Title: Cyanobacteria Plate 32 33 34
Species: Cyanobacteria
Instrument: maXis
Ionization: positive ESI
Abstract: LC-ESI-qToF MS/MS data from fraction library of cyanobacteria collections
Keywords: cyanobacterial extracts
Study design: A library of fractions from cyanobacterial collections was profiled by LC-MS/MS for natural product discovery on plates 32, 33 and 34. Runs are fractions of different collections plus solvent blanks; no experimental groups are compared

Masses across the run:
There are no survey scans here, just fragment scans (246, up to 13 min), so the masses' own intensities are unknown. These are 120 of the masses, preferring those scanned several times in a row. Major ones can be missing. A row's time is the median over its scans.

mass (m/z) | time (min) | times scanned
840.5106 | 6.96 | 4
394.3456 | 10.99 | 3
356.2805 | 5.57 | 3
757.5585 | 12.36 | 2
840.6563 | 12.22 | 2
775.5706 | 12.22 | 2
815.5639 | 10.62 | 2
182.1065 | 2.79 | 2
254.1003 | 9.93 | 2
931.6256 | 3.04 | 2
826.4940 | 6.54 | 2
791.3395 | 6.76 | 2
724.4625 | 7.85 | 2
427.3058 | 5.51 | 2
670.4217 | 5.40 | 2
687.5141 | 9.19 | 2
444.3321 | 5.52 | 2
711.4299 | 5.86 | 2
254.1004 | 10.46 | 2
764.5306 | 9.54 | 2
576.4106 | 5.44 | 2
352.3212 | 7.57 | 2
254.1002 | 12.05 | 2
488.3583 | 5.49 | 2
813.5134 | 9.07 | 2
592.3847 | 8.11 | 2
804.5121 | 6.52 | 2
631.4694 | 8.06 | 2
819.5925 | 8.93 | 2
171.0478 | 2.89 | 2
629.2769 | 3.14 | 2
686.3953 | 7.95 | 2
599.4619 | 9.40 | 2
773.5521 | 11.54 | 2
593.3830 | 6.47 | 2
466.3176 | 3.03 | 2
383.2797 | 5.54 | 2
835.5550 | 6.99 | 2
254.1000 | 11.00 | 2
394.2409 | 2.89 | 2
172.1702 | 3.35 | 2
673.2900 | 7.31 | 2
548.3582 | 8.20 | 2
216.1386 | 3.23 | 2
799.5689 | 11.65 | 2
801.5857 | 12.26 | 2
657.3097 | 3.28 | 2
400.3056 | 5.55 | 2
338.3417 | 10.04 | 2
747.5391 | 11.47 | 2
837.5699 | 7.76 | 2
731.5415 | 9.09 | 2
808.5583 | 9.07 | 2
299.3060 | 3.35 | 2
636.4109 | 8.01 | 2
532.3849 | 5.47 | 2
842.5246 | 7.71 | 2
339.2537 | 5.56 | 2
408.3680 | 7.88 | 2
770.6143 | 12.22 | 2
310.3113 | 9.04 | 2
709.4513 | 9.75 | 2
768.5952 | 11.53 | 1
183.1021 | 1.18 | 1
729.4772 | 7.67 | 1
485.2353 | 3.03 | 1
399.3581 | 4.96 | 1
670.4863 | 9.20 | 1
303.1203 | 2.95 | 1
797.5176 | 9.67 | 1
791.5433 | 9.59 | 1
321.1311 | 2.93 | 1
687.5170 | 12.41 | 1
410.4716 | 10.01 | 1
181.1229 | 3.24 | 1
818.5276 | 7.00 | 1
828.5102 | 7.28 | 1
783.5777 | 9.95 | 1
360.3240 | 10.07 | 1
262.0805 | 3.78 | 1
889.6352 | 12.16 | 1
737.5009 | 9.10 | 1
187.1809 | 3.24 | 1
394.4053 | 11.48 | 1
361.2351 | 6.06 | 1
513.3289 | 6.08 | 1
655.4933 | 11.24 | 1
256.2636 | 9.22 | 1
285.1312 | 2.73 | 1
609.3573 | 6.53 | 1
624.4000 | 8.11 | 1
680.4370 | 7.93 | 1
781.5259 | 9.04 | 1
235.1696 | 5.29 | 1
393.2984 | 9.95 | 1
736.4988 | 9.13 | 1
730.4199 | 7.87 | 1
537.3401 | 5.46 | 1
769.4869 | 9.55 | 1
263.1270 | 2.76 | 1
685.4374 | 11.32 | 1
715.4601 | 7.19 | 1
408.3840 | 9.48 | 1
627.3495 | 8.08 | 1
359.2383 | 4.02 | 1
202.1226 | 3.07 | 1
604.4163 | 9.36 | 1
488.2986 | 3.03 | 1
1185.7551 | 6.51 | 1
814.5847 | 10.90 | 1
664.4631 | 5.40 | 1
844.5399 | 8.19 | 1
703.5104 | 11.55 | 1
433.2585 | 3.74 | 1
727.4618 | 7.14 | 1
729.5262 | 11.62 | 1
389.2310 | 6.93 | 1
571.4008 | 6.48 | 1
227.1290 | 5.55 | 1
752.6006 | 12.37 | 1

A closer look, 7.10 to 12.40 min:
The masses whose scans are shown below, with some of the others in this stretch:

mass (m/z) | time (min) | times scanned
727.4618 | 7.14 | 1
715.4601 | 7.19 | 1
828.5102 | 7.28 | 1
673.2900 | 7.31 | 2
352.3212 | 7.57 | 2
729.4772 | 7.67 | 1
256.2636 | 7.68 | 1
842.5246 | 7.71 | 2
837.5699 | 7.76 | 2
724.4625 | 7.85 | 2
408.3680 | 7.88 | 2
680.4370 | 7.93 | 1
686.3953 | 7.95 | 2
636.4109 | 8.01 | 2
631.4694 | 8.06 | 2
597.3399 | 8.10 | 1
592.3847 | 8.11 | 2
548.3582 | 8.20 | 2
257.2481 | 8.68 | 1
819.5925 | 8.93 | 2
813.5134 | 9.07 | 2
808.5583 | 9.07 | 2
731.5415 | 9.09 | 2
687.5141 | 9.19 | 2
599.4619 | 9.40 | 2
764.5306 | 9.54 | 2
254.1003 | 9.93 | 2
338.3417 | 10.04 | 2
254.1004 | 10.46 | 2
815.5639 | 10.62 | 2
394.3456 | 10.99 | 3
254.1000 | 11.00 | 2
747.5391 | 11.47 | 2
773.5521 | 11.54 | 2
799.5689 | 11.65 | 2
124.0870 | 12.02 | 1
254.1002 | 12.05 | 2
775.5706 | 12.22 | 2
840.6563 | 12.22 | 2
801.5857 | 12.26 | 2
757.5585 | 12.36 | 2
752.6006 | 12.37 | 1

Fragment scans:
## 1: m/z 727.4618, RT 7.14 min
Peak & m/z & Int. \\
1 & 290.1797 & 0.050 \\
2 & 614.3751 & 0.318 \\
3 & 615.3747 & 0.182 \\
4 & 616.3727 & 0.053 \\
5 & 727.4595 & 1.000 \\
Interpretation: Ion C38H64N4NaO8+, likely [M+Na]+ of C38H64N4O8; structure open. Class: Peptidomimetics. This scan alone may not settle the call.
Chance of each structure for C38H64N4O8 [M+Na]+: C=CCCCCC1OC(=O)C(C(C)C)N(C)C(=O)C2CCCN2C(=O)C(C(C)CC)OC(=O)C(C(C)C)N(C)C(=O)C(C(C)C)NC(=O)C1C (in silico), p=0.12; other, p=0.88
Assigned peaks: 614.3751 C32H53N3NaO7+ loss of C6H11NO; 727.4595 precursor

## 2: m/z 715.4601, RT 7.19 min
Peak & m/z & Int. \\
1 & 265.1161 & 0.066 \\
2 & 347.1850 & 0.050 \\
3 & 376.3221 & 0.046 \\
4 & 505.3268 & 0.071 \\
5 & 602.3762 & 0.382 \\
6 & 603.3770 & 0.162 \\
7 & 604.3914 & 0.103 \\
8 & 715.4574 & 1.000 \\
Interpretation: Ion C37H64N4NaO8+, likely [M+Na]+ of C37H64N4O8; structure open. Class: Peptidomimetics.
Chance of each structure for C37H64N4O8 [M+Na]+: Veraguamide I, (rel)-, CCCCCC1OC(=O)C(C(C)C)N(C)C(=O)C2CCCN2C(=O)C(C(C)CC)OC(=O)C(C(C)C)N(C)C(=O)C(C(C)C)N=C(O)C1C, p=0.48; CCCCCCC1OC(=O)C(C(C)C)N(C)C(=O)C2CCCN2C(=O)C(C(C)C)OC(=O)C(C(C)C)N(C)C(=O)C(C(C)C)NC(=O)C1C (in silico), p=0.04; other, p=0.48
Assigned peaks: 265.1161 C11H18N2NaO4+; 376.3221 C24H42NO2+; 715.4574 precursor

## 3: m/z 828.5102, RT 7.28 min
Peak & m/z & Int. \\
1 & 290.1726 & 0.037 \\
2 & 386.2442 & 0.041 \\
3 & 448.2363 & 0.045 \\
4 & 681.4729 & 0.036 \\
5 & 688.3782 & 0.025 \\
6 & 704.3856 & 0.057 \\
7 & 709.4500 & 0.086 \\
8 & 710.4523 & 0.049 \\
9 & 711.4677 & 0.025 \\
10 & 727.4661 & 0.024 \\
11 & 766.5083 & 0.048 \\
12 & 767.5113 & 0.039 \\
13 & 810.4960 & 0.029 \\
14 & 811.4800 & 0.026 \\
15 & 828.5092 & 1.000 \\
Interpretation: Ion C42H71N5NaO10+, likely [M+Na]+ of C42H71N5O10; structure open. Class: Peptidomimetics. This ion alone may not settle the call.
Assigned peaks: 766.5083 C41H69N5NaO7+ loss of CH2O3; 810.4960 C42H69N5NaO9+ loss of H2O; 811.4800 C42H68N4NaO10+ loss of NH3; 828.5092 precursor

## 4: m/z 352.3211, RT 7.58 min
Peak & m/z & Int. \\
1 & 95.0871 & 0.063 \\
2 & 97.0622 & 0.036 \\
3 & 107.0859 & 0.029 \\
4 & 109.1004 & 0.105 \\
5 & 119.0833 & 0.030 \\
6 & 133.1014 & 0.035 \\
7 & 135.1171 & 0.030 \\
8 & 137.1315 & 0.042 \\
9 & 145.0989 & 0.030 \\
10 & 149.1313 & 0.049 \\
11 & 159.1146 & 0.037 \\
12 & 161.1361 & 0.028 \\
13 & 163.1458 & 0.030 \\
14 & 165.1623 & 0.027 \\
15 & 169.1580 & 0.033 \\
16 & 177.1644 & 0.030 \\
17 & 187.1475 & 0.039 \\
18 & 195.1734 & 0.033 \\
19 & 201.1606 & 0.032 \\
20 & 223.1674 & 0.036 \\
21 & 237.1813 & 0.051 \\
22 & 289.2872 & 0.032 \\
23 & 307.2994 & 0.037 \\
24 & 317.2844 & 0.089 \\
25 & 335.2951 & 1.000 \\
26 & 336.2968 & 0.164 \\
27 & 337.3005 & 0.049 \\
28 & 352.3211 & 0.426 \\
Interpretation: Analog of FA 18:2 amide of putrescine; mass difference +0.9840, +O -HN. So [M+H]+ of C22H41NO2. Treat the relationship as a lead only.
Assigned peaks: 107.0859 C8H11+; 109.1004 C8H13+; 133.1014 C10H13+; 135.1171 C10H15+; 137.1315 C10H17+; 149.1313 C11H17+; 335.2951 C22H39O2+ loss of NH3; 352.3211 precursor

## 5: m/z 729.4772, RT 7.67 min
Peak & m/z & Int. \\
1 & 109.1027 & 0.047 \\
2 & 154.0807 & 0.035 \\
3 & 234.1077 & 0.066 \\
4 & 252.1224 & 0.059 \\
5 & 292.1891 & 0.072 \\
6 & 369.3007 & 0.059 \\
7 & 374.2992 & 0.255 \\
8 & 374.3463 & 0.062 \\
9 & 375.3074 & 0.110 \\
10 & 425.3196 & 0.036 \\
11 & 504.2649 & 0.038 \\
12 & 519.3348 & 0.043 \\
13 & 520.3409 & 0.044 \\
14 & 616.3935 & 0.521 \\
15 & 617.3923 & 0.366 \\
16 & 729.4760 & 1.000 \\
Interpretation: Ion C38H66N4NaO8+, likely [M+Na]+ of C38H66N4O8; structure open. Class: Peptidomimetics.
Assigned peaks: 234.1077 C8H16N3O5+; 252.1224 C13H18NO4+; 374.2992 C19H40N3O4+; 375.3074 C20H40N4NaO+; 425.3196 C20H45N2O7+; 504.2649 C24H39N3NaO7+; 729.4760 precursor

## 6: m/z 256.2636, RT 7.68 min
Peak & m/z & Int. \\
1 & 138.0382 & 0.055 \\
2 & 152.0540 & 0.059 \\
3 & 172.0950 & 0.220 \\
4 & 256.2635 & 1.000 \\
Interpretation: Ion formula probably C16H34NO+.

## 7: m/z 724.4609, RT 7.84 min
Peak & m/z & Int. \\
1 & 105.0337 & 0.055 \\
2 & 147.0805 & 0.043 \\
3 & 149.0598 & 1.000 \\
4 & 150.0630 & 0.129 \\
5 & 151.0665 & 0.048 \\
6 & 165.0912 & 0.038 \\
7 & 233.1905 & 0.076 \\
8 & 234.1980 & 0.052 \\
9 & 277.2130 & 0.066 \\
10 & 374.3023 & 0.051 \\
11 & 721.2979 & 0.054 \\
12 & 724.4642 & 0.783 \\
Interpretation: Ion C39H66NO11+, likely [M+NH4]+ of C39H62O11; structure open. Class: Benzene and substituted derivatives.
Chance of each structure for C39H62O11 [M+NH4]+: CCCCCCCCc1ccc(OCCOCCOCCOCCOCCOCCOCCOCCOCCOC(=O)c2ccccc2)cc1, p=0.43; CC(C)(C)CC(C)(C)c1ccc(OCCOCCOCCOCCOCCOCCOCCOCCOCCOC(=O)c2ccccc2)cc1 (in silico), p=0.08; other, p=0.49
Assigned peaks: 105.0337 C7H5O+; 147.0805 C10H11O+; 149.0598 C9H9O2+; 233.1905 C16H25O+; 724.4642 precursor

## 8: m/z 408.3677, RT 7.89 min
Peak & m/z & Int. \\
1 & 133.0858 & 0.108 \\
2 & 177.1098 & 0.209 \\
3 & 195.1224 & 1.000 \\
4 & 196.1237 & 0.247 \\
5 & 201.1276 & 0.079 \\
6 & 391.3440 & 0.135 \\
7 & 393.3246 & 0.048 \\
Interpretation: Ion C22H50NO5+, likely [M+NH4]+ of C22H46O5; structure open. Class: Organooxygen compounds.
Chance of each structure for C22H46O5 [M+NH4]+: 2-[2-[2-(2-tetradecoxyethoxy)ethoxy]ethoxy]ethanol, CCCCCCCCCCCCCCOCCOCCOCCOCCO, p=0.50; other, p=0.50
Assigned peaks: 195.1224 C8H19O5+; 391.3440 C22H47O5+ loss of NH3

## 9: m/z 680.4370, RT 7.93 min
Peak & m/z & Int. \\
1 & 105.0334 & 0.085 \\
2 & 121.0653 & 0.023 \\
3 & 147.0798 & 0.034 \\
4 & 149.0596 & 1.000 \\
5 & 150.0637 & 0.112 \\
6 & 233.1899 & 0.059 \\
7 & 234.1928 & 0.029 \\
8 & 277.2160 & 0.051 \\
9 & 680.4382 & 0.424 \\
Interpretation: Tentatively CCCCCCCCc1ccc(OCCOCCOCCOCCOCCOCCOCCOCCOC(=O)c2ccccc2)cc1 (C37H58O10, [M+NH4]+).
Chance of each structure for C37H58O10 [M+NH4]+: CCCCCCCCc1ccc(OCCOCCOCCOCCOCCOCCOCCOCCOC(=O)c2ccccc2)cc1, p=0.68; other, p=0.32
Assigned peaks: 105.0334 C7H5O+; 149.0596 C9H9O2+; 233.1899 C16H25O+; 277.2160 C18H29O2+; 680.4382 precursor

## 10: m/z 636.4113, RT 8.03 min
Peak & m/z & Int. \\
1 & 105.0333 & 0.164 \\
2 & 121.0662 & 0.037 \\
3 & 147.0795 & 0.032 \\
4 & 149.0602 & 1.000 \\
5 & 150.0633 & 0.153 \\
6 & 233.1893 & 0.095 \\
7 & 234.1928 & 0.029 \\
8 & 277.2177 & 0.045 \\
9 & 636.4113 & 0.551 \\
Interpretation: Ion C35H58NO9+, likely [M+NH4]+ of C35H54O9; structure open. Class: Benzene and substituted derivatives.
Chance of each structure for C35H54O9 [M+NH4]+: CC(C)(C)CC(C)(C)c1ccc(OCCOCCOCCOCCOCCOCCOCCOC(=O)c2ccccc2)cc1 (in silico), p=0.17; CCCCCCCCc1ccc(OCCOCCOCCOCCOCCOCCOCCOC(=O)c2ccccc2)cc1, p=0.04; other, p=0.79
Assigned peaks: 105.0333 C7H5O+; 149.0602 C9H9O2+; 233.1893 C16H25O+; 277.2177 C18H29O2+; 636.4113 precursor

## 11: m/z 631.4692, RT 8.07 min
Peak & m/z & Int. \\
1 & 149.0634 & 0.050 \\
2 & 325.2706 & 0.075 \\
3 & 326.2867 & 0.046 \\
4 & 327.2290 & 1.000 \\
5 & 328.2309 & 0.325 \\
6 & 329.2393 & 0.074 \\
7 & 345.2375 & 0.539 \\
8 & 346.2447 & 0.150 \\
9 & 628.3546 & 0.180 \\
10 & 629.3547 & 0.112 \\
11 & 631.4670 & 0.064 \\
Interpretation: Ion formula probably C40H64NaO4+.
Assigned peaks: 325.2706 C18H38NaO3+; 327.2290 C20H32NaO2+; 345.2375 C20H34NaO3+; 631.4670 precursor

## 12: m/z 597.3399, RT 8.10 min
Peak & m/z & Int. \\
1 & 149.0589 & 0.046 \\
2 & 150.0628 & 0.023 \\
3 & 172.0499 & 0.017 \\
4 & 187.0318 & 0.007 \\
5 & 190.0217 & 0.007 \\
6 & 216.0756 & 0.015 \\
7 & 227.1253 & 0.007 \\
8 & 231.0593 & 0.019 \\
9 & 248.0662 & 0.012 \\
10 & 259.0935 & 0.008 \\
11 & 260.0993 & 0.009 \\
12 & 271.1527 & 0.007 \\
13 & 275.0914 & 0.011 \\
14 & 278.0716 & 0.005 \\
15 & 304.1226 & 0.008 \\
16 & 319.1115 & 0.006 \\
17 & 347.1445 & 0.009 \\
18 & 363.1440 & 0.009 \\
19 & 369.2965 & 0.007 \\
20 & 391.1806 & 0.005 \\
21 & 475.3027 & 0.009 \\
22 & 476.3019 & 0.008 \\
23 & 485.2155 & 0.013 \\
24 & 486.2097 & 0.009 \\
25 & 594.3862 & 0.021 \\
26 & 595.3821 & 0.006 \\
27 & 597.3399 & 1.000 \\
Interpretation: Ion C33H50NaO8+, likely [M+Na]+ of C33H50O8; structure open. Class: Benzene and substituted derivatives. This ion alone may not settle the call.
Assigned peaks: 149.0589 C9H9O2+; 172.0499 C9H9NaO2+•; 216.0756 C11H13NaO3+•; 227.1253 C10H20NaO4+; 259.0935 C13H16NaO4+; 275.0914 C15H15O5+; 347.1445 C17H24NaO6+; 363.1440 C19H23O7+; 369.2965 C20H42NaO4+; 485.2155 C25H34NaO8+ loss of C8H16; 597.3399 precursor

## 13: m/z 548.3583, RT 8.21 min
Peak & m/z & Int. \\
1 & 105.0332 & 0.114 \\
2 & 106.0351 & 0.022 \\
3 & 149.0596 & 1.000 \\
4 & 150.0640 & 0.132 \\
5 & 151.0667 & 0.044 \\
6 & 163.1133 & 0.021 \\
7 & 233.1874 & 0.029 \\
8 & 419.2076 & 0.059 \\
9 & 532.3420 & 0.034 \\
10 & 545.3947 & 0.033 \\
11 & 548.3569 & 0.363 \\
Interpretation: Ion C31H50NO7+, likely [M+NH4]+ of C31H46O7; structure open. Class: Benzene and substituted derivatives.
Chance of each structure for C31H46O7 [M+NH4]+: CC(C)(C)CC(C)(C)c1ccc(OCCOCCOCCOCCOCCOC(=O)c2ccccc2)cc1 (in silico), p=0.16; CCCCCCCCc1ccc(OCCOCCOCCOCCOCCOC(=O)c2ccccc2)cc1, p=0.14; other, p=0.70
Assigned peaks: 105.0332 C7H5O+; 149.0596 C9H9O2+; 419.2076 C23H31O7+ loss of C8H19N; 548.3569 precursor

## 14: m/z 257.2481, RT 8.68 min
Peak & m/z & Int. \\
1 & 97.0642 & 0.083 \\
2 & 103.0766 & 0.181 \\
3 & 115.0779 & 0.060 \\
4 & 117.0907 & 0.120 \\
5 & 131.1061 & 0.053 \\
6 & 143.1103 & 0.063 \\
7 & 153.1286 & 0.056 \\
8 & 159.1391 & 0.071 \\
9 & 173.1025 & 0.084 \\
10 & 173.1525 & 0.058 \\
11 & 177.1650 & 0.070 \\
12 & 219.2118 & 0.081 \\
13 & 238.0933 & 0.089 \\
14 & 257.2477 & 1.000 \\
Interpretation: Composition C16H33O2+; not identified further. This scan alone may not settle the call.

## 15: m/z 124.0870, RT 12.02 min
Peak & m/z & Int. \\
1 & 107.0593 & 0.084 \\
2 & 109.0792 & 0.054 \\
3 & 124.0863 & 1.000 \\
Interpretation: Ion C6H10N3+, likely [M+H]+ of C6H9N3; structure open.
Chance of each structure for C6H9N3 [M+H]+: benzene-1,3,5-triamine, Nc1cc(N)cc(N)c1, p=0.15; benzene-1,2,4-triamine, Nc1ccc(N)c(N)c1, p=0.10; benzene-1,2,3-triamine, Nc1cccc(N)c1N, p=0.05; 2-amino-4,6-dimethylpyrimidine, Cc1cc(C)nc(N)n1, p=0.05; other, p=0.65
Assigned peaks: 107.0593 C6H7N2+ loss of NH3; 124.0863 precursor

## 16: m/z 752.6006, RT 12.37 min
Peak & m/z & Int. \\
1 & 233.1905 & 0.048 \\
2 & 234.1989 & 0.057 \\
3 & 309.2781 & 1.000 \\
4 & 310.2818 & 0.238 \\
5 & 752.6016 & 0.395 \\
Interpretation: Ion C44H82NO8+, likely [M+NH4]+ of C44H78O8; structure open. Class: Benzene and substituted derivatives.
Chance of each structure for C44H78O8 [M+NH4]+: CCCCCCCCC=CCCCCCCCC(=O)OCCOCCOCCOCCOCCOCCOc1ccc(CCCCCCCC)cc1 (in silico), p=0.20; other, p=0.80
Assigned peaks: 233.1905 C16H25O+; 309.2781 C20H37O2+; 752.6016 precursor

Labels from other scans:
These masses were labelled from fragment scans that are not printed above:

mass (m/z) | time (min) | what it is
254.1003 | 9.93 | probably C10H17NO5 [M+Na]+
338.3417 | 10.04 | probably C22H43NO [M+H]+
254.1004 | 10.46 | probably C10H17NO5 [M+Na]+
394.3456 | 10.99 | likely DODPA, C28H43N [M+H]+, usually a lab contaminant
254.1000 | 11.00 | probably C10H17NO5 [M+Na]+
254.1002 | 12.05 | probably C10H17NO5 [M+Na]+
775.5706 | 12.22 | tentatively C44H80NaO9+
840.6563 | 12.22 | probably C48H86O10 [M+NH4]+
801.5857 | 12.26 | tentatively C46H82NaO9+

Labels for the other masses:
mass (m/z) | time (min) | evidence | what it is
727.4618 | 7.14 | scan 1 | probably C38H64N4O8 [M+Na]+
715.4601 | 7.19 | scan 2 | probably C37H64N4O8 [M+Na]+
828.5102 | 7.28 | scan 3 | probably C42H71N5O10 [M+Na]+
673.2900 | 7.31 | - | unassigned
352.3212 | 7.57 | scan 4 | probably C22H41NO2 [M+H]+
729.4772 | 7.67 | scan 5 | probably C38H66N4O8 [M+Na]+
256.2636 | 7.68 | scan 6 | tentatively C16H34NO+
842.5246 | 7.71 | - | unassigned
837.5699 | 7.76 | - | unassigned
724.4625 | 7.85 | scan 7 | probably C39H62O11 [M+NH4]+, in a PEG-type series, so probably a contaminant
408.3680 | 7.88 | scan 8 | probably C22H46O5 [M+NH4]+
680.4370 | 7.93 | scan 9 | tentatively CCCCCCCCc1ccc(OCCOCCOCCOCCOCCOCCOCCOCCOC(=O)c2ccccc2)cc1, C37H58O10 [M+NH4]+, usually a lab contaminant
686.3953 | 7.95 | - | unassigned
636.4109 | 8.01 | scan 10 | probably C35H54O9 [M+NH4]+, in a PEG-type series, so probably a contaminant
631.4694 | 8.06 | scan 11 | tentatively C40H64NaO4+
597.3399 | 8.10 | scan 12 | probably C33H50O8 [M+Na]+
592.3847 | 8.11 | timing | probably [M+NH4]+ of the molecule that gives 597.3399 (C33H50O8)
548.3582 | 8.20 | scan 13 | probably C31H46O7 [M+NH4]+, in a PEG-type series, so probably a contaminant
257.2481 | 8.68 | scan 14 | probably C16H33O2+
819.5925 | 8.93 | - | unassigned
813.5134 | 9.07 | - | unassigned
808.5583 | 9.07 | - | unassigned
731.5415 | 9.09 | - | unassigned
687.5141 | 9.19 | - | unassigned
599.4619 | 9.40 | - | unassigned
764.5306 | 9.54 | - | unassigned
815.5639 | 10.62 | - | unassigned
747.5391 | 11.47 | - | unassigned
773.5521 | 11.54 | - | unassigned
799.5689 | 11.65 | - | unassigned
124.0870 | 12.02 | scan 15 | probably C6H9N3 [M+H]+
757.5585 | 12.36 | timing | probably [M+Na]+ of the molecule that gives 752.6006 (C44H78O8)
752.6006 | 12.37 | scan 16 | probably C44H78O8 [M+NH4]+

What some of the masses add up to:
- At 8.10 min, 2 masses probably come from one molecule, C33H50O8: 597.3399 [M+Na]+ and 592.3847 [M+NH4]+.
- At 12.37 min, 2 masses probably come from one molecule, C44H78O8: 752.6006 [M+NH4]+ and 757.5585 [M+Na]+.